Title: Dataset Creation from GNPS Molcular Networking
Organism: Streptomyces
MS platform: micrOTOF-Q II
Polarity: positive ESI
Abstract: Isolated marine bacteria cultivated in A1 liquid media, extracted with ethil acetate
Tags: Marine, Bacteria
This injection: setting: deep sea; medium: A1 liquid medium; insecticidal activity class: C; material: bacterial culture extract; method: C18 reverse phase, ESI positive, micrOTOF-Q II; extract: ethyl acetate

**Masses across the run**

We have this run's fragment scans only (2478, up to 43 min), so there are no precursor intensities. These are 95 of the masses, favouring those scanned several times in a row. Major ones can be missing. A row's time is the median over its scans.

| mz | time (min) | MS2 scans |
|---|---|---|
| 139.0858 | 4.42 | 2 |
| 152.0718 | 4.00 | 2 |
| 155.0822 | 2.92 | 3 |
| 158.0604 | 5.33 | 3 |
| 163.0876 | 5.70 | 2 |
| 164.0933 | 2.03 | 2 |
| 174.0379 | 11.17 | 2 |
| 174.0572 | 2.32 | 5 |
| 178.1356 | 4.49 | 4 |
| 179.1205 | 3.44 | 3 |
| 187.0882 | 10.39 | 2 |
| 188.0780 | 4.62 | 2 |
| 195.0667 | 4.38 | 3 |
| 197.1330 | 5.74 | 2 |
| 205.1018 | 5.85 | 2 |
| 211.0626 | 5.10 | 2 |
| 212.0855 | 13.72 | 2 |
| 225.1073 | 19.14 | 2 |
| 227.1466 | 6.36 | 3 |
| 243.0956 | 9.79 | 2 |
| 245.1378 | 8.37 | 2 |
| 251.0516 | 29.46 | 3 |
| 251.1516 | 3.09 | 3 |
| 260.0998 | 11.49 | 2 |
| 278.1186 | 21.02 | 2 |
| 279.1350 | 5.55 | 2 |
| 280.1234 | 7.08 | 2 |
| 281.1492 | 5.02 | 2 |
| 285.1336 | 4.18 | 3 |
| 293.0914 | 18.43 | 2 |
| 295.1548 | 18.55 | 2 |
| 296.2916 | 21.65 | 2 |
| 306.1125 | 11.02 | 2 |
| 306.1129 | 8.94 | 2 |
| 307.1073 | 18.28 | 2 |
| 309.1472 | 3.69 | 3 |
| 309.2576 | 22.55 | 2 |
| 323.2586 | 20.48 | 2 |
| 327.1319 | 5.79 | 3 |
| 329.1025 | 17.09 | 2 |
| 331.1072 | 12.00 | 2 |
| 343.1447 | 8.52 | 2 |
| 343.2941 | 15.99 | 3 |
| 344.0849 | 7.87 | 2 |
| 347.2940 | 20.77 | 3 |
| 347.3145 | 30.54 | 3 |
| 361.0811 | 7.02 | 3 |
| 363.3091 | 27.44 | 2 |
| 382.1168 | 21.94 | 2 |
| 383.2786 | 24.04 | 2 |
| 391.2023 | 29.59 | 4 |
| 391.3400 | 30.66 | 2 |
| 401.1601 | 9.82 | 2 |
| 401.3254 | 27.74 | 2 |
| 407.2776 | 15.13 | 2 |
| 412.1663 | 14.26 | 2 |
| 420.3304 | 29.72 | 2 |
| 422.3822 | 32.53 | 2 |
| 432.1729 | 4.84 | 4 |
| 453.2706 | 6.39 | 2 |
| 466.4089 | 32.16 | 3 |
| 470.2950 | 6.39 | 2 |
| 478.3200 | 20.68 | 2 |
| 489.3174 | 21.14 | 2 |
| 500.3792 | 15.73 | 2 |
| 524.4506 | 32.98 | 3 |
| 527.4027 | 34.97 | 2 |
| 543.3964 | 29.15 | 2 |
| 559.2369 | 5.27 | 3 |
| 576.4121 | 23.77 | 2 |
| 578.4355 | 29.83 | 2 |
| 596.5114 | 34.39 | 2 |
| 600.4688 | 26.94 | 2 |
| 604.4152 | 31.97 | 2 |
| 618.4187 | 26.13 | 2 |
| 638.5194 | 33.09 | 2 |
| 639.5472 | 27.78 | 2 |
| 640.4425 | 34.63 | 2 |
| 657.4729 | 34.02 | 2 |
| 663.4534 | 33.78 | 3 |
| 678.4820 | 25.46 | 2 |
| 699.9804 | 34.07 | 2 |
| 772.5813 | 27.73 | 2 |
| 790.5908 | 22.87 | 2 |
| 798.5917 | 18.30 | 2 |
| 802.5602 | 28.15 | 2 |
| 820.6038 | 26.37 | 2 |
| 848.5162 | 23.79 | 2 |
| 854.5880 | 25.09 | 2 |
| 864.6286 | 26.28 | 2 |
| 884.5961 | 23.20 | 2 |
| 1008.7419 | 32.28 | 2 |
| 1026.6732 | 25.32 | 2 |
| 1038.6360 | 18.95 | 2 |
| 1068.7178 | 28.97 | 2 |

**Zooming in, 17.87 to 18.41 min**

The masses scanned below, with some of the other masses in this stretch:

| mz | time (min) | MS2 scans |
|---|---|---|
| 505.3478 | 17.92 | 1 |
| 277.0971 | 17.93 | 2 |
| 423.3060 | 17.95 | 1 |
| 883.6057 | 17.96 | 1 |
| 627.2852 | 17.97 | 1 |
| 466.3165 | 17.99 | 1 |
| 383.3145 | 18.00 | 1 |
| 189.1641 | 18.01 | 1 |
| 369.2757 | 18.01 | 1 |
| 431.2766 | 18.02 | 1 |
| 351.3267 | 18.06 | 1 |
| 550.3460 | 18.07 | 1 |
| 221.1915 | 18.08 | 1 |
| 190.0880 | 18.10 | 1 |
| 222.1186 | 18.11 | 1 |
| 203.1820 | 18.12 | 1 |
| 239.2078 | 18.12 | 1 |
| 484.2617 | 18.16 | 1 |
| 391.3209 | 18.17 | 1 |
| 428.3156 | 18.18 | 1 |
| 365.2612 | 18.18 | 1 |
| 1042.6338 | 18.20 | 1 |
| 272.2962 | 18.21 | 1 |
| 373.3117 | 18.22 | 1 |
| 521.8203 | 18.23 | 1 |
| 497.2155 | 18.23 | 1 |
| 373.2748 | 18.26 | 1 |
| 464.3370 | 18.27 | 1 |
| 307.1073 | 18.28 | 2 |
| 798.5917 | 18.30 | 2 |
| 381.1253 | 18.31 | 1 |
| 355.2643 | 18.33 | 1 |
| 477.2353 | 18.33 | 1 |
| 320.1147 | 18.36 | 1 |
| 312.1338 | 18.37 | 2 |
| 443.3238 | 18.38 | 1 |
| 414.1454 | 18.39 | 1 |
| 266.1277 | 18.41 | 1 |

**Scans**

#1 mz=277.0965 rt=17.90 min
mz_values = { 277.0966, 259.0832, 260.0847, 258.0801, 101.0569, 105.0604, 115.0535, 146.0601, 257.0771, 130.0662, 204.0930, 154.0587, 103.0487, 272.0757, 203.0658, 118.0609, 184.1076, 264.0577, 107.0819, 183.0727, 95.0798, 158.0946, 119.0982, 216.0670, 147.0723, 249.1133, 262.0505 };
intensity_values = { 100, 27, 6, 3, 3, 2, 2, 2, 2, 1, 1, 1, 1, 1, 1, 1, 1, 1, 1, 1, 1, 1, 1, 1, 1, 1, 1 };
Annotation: Fragments with one fitting formula: 115.0535 C9H7+. Ranked ion formulas (unconfirmed): C9H17N4O4S+ 0.24. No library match.

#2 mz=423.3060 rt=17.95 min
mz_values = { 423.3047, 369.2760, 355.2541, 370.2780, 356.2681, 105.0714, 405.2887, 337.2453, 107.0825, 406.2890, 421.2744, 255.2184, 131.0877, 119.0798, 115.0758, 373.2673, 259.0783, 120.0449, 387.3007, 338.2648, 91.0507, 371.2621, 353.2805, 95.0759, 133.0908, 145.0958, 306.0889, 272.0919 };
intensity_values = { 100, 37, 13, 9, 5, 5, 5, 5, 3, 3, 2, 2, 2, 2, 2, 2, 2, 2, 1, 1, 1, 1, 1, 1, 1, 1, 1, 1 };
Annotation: Fragments with one fitting formula: 119.0798 C4H11N2O2+, 115.0758 C6H11O2+. No confident formula. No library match.

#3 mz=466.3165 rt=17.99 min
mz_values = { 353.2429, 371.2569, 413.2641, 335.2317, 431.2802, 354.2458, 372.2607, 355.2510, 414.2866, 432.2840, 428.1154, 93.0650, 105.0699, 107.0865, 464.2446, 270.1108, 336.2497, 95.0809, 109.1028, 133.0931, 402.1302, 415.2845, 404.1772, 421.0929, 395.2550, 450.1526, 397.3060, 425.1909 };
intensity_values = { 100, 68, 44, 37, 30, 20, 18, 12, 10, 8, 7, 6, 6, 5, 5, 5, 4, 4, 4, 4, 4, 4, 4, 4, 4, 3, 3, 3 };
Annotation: Best ion formula, uncertain: C26H44NO6+. This scan alone may not settle the call.

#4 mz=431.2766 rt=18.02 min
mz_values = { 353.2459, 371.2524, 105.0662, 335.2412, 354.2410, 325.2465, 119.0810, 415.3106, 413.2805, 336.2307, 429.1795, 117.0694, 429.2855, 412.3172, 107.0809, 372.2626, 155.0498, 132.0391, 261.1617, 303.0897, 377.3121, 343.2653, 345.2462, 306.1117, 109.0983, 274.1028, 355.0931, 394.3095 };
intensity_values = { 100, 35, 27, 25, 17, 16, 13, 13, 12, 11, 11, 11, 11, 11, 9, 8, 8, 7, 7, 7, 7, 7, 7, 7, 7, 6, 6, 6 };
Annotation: Neutral losses: C2H4O2 to 371.2524. Fragments with one fitting formula: 117.0694 C9H9+. No confident formula. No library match.

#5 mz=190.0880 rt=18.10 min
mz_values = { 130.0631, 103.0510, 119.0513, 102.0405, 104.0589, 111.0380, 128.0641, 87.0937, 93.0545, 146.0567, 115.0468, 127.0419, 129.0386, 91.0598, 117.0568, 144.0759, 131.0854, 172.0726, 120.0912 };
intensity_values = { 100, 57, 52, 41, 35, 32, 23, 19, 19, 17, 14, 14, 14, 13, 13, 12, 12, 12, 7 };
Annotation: Fragments with one fitting formula: 131.0854 C10H11+. No confident formula. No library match.

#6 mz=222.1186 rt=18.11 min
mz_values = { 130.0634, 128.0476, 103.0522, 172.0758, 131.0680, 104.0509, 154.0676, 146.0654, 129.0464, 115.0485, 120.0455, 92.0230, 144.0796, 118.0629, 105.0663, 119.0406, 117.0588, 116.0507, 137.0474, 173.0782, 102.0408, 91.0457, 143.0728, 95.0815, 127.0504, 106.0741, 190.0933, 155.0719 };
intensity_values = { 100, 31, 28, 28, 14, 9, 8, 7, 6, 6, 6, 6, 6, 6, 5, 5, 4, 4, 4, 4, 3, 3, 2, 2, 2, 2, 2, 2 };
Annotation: Fragments with one fitting formula: 115.0485 C4H7N2O2+. No confident formula. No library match.

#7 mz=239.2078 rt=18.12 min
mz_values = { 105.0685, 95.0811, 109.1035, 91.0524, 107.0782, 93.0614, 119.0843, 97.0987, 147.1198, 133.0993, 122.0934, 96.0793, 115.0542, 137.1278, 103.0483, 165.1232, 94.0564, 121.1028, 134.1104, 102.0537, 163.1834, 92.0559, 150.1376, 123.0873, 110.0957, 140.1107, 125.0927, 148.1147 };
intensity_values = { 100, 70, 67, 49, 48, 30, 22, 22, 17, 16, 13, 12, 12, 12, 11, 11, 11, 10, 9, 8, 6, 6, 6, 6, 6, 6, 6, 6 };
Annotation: No confident formula. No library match.

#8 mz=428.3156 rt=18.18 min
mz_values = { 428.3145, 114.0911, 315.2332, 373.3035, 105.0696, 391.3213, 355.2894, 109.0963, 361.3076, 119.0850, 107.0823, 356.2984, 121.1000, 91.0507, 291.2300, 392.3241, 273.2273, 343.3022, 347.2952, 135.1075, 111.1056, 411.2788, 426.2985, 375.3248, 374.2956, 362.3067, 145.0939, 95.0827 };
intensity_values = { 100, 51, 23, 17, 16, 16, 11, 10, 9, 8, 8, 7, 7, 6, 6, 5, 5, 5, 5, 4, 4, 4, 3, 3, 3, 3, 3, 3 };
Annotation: C27H42NO3+; most likely C27H41NO3 as [M+H]+. No structure assigned.

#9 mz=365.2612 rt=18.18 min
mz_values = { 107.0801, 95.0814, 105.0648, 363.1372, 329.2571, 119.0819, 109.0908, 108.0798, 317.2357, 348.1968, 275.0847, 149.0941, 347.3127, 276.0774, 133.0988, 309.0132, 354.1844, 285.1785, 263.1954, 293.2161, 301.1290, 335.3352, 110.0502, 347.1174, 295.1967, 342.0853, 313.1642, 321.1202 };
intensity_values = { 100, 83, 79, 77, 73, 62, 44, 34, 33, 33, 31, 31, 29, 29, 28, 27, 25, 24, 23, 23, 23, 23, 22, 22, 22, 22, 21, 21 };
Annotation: Fragments with one fitting formula: 108.0798 C7H10N+, 107.0801 C3H11N2O2+, 105.0648 C3H9N2O2+. No confident formula. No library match.

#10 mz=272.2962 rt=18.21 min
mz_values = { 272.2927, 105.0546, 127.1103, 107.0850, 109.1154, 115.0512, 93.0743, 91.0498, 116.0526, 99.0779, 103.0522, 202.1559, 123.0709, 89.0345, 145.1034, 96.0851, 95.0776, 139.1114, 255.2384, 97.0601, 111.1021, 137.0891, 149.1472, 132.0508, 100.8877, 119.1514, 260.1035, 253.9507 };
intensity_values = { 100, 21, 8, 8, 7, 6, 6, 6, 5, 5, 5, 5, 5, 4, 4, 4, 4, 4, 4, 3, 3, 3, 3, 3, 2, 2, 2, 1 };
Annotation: No confident formula. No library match.

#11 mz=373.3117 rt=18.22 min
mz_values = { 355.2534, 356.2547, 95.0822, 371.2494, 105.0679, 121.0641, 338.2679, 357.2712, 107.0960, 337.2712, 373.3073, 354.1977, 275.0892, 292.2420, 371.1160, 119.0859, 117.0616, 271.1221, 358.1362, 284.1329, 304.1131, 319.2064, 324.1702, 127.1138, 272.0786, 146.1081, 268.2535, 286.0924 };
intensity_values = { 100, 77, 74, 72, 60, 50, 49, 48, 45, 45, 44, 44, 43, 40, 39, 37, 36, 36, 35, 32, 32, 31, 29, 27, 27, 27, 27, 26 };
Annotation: Fragments with one fitting formula: 119.0859 C9H11+. No confident formula. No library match.

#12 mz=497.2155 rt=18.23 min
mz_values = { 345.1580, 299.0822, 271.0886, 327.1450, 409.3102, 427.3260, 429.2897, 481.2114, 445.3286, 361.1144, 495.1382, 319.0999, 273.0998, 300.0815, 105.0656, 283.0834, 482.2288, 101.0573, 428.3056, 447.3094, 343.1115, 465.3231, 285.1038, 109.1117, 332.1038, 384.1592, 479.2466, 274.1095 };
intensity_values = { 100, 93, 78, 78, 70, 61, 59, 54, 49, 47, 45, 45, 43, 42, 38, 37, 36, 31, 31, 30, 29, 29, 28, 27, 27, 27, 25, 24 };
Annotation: No confident formula. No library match.

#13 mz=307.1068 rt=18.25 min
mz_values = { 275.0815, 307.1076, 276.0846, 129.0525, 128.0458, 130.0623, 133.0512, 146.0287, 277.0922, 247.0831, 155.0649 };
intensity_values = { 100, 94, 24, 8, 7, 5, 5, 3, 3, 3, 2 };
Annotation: C18H15N2O3+; most likely C18H14N2O3 as [M+H]+. No structure assigned.
Peaks: 275.0815 = C17H11N2O2+ loss of CH4O | 307.1076 = C18H15N2O3+ precursor

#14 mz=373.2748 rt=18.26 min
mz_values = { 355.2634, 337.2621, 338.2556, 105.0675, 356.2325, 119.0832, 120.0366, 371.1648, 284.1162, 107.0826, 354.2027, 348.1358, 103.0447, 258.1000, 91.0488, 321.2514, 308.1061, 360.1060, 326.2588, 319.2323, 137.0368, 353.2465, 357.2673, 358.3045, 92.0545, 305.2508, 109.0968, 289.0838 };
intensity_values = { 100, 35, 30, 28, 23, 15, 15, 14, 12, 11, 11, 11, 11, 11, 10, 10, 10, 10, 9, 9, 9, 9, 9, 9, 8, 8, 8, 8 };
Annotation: Best ion formula, uncertain: C24H37O3+. Much of the strong signal is not assigned to this ion.

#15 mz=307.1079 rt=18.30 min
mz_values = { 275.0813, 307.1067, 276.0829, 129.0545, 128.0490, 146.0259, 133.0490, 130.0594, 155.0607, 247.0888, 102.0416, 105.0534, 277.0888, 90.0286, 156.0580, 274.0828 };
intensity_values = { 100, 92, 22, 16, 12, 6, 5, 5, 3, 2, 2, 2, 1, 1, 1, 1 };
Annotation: C18H15N2O3+; most likely C18H14N2O3 as [M+H]+. No structure assigned.
Peaks: 128.0490 = C9H6N+ | 129.0545 = C6H9O3+ | 275.0813 = C17H11N2O2+ loss of CH4O | 307.1067 = C18H15N2O3+ precursor

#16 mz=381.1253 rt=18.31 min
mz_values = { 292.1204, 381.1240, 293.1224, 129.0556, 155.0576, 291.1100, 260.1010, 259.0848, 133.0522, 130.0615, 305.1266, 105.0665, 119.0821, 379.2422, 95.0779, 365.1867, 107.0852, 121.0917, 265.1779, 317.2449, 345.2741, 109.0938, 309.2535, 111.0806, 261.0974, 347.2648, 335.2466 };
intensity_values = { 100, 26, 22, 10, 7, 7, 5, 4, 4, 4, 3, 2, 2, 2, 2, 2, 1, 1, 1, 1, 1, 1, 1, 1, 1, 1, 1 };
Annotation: Ranked ion formulas (unconfirmed): C21H21N2O3S+ 0.12. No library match.

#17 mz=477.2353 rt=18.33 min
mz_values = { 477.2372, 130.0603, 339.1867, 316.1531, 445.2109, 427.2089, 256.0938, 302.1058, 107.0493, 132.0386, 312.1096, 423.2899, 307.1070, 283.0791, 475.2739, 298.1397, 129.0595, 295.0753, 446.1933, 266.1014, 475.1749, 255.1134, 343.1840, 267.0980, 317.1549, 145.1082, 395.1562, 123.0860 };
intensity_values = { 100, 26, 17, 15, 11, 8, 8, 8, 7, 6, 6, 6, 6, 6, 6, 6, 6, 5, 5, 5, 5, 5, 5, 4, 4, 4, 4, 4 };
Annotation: Neutral losses: CH5N to 446.1933. Fragments with one fitting formula: 107.0493 C7H7O+. No confident formula. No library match.

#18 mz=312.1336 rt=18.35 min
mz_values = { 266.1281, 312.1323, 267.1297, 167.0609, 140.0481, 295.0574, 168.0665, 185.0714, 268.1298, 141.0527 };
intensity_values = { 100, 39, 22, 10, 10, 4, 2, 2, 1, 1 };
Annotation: C17H18N3O3+; most likely C17H17N3O3 as [M+H]+. No structure assigned.
Peaks: 140.0481 = C10H6N+ | 266.1281 = C16H16N3O+ loss of CH2O2 | 312.1323 = C17H18N3O3+ precursor
Possible structures for C17H17N3O3 [M+H]+ (probability): CC(C)C(NC(=O)c1cc2c(cn1)[nH]c1ccccc12)C(=O)O: 46% | none of these: 54%

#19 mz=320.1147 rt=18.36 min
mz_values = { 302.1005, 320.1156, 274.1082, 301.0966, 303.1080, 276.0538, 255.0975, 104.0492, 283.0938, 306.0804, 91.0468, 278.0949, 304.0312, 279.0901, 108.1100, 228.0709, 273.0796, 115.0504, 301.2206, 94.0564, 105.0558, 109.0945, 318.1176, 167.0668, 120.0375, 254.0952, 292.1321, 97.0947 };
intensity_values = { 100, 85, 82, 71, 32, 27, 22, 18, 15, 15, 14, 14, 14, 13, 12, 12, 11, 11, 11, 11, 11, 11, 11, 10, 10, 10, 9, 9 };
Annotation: Neutral losses: CH2O2 to 274.1082. Fragments with one fitting formula: 104.0492 C7H6N+. No confident formula. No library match.

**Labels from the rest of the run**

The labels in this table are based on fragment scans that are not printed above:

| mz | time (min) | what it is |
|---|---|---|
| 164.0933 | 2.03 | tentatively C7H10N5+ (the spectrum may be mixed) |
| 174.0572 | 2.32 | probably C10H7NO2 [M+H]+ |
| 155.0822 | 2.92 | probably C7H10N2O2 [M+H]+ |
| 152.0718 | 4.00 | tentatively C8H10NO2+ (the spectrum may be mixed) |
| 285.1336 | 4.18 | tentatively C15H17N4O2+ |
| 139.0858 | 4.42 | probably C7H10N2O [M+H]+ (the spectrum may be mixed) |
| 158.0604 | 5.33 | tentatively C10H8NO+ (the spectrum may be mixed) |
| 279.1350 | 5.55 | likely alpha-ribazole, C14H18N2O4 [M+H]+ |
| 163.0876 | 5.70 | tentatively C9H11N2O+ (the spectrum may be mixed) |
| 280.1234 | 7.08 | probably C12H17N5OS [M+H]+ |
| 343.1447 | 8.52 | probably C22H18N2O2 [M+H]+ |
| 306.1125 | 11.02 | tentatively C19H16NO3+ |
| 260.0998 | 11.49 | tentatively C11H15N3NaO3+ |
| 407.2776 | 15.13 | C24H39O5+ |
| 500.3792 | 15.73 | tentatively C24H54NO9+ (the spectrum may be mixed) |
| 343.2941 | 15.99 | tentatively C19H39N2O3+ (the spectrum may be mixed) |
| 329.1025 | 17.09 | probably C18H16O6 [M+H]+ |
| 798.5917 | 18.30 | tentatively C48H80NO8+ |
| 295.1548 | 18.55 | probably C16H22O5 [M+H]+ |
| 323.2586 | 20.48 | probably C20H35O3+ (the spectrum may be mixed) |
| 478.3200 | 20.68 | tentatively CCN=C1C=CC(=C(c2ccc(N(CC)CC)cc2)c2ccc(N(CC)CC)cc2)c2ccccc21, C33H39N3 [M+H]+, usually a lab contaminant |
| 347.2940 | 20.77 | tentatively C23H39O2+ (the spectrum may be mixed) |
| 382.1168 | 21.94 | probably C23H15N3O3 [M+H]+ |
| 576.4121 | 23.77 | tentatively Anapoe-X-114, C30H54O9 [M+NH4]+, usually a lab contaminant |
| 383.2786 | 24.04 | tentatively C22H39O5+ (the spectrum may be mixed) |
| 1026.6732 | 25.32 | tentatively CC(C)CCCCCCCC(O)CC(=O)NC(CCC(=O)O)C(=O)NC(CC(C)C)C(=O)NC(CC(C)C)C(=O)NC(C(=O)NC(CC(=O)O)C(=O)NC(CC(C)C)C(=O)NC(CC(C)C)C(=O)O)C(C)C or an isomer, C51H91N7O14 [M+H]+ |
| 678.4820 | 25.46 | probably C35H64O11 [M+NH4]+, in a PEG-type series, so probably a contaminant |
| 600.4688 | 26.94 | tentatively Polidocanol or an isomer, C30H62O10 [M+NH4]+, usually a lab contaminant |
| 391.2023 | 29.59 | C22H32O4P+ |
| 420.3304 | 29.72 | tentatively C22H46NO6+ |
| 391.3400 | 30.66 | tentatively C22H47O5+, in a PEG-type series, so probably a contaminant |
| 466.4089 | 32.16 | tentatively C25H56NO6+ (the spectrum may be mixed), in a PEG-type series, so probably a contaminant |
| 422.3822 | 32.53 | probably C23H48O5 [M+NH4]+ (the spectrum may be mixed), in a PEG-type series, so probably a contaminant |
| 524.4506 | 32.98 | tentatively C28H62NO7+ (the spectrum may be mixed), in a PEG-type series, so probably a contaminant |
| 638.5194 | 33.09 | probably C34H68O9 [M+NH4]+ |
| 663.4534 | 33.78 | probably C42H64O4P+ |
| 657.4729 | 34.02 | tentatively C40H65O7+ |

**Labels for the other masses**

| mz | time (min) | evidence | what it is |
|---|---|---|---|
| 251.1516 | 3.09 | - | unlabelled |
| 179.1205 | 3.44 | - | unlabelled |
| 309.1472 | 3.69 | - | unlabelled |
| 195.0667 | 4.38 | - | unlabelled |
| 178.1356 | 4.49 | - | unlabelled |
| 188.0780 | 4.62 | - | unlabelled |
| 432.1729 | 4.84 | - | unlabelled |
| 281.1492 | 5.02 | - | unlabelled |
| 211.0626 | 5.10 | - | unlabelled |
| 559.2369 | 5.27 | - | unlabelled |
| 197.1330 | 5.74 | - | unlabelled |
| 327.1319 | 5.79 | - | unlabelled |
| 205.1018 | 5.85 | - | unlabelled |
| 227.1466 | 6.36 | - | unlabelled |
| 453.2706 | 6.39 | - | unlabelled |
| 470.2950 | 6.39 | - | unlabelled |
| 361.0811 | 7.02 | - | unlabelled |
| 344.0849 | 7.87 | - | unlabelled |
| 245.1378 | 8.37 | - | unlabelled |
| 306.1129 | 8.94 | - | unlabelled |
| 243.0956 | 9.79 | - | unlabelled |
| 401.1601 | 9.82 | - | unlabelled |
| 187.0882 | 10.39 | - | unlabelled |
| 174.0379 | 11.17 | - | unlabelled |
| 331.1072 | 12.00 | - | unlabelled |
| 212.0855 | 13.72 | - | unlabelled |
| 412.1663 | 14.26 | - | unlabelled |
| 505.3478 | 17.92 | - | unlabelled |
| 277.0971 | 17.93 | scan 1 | unlabelled |
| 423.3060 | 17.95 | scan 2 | unlabelled |
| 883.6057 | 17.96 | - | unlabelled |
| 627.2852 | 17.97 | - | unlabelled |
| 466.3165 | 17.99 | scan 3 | tentatively C26H44NO6+ |
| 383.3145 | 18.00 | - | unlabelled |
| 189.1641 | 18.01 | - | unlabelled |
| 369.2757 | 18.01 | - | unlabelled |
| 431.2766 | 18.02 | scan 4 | unlabelled |
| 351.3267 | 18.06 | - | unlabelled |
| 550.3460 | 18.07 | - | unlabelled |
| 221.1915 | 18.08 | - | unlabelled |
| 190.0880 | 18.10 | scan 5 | unlabelled |
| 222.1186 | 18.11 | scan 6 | unlabelled |
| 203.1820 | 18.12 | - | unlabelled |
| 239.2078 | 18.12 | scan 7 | unlabelled |
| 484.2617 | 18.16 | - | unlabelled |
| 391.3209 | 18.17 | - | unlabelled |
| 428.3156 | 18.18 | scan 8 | probably C27H41NO3 [M+H]+ |
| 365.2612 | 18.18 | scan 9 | unlabelled |
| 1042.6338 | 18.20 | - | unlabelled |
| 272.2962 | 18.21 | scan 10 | unlabelled |
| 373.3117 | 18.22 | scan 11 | unlabelled |
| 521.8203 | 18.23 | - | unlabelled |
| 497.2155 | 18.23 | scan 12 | unlabelled |
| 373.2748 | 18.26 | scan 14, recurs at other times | tentatively C24H37O3+ (the spectrum may be mixed) (perhaps background, or a peak's tail) |
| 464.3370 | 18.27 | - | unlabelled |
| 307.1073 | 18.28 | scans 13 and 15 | probably C18H14N2O3 [M+H]+ |
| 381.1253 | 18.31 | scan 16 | unlabelled |
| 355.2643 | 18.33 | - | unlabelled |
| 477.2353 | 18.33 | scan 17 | unlabelled |
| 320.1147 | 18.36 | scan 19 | unlabelled |
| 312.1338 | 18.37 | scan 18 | probably C17H17N3O3 [M+H]+ |
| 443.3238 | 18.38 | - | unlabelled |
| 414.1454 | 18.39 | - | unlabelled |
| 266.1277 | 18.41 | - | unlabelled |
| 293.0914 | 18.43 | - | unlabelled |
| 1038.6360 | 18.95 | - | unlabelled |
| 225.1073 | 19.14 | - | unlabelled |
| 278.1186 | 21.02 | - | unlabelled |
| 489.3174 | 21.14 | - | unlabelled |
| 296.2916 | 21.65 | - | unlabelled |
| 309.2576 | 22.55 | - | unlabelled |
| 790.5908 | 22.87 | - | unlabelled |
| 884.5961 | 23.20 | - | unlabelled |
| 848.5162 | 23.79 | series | likely a PEG-type polymer or detergent, one of a series with steps of C2H4O |
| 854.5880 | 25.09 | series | likely a PEG-type polymer or detergent, one of a series with steps of C2H4O |
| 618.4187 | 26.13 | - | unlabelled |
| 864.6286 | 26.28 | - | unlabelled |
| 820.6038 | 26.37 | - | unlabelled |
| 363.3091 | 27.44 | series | likely a PEG-type polymer or detergent, one of a series with steps of C2H4O |
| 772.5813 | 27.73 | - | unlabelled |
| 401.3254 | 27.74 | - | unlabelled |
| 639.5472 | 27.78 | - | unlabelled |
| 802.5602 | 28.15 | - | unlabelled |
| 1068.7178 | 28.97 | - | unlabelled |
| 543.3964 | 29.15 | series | likely a PEG-type polymer or detergent, one of a series with steps of C2H4O |
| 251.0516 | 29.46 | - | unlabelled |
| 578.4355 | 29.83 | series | likely a PEG-type polymer or detergent, one of a series with steps of C2H4O |
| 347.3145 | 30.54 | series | likely a PEG-type polymer or detergent, one of a series with steps of C2H4O |
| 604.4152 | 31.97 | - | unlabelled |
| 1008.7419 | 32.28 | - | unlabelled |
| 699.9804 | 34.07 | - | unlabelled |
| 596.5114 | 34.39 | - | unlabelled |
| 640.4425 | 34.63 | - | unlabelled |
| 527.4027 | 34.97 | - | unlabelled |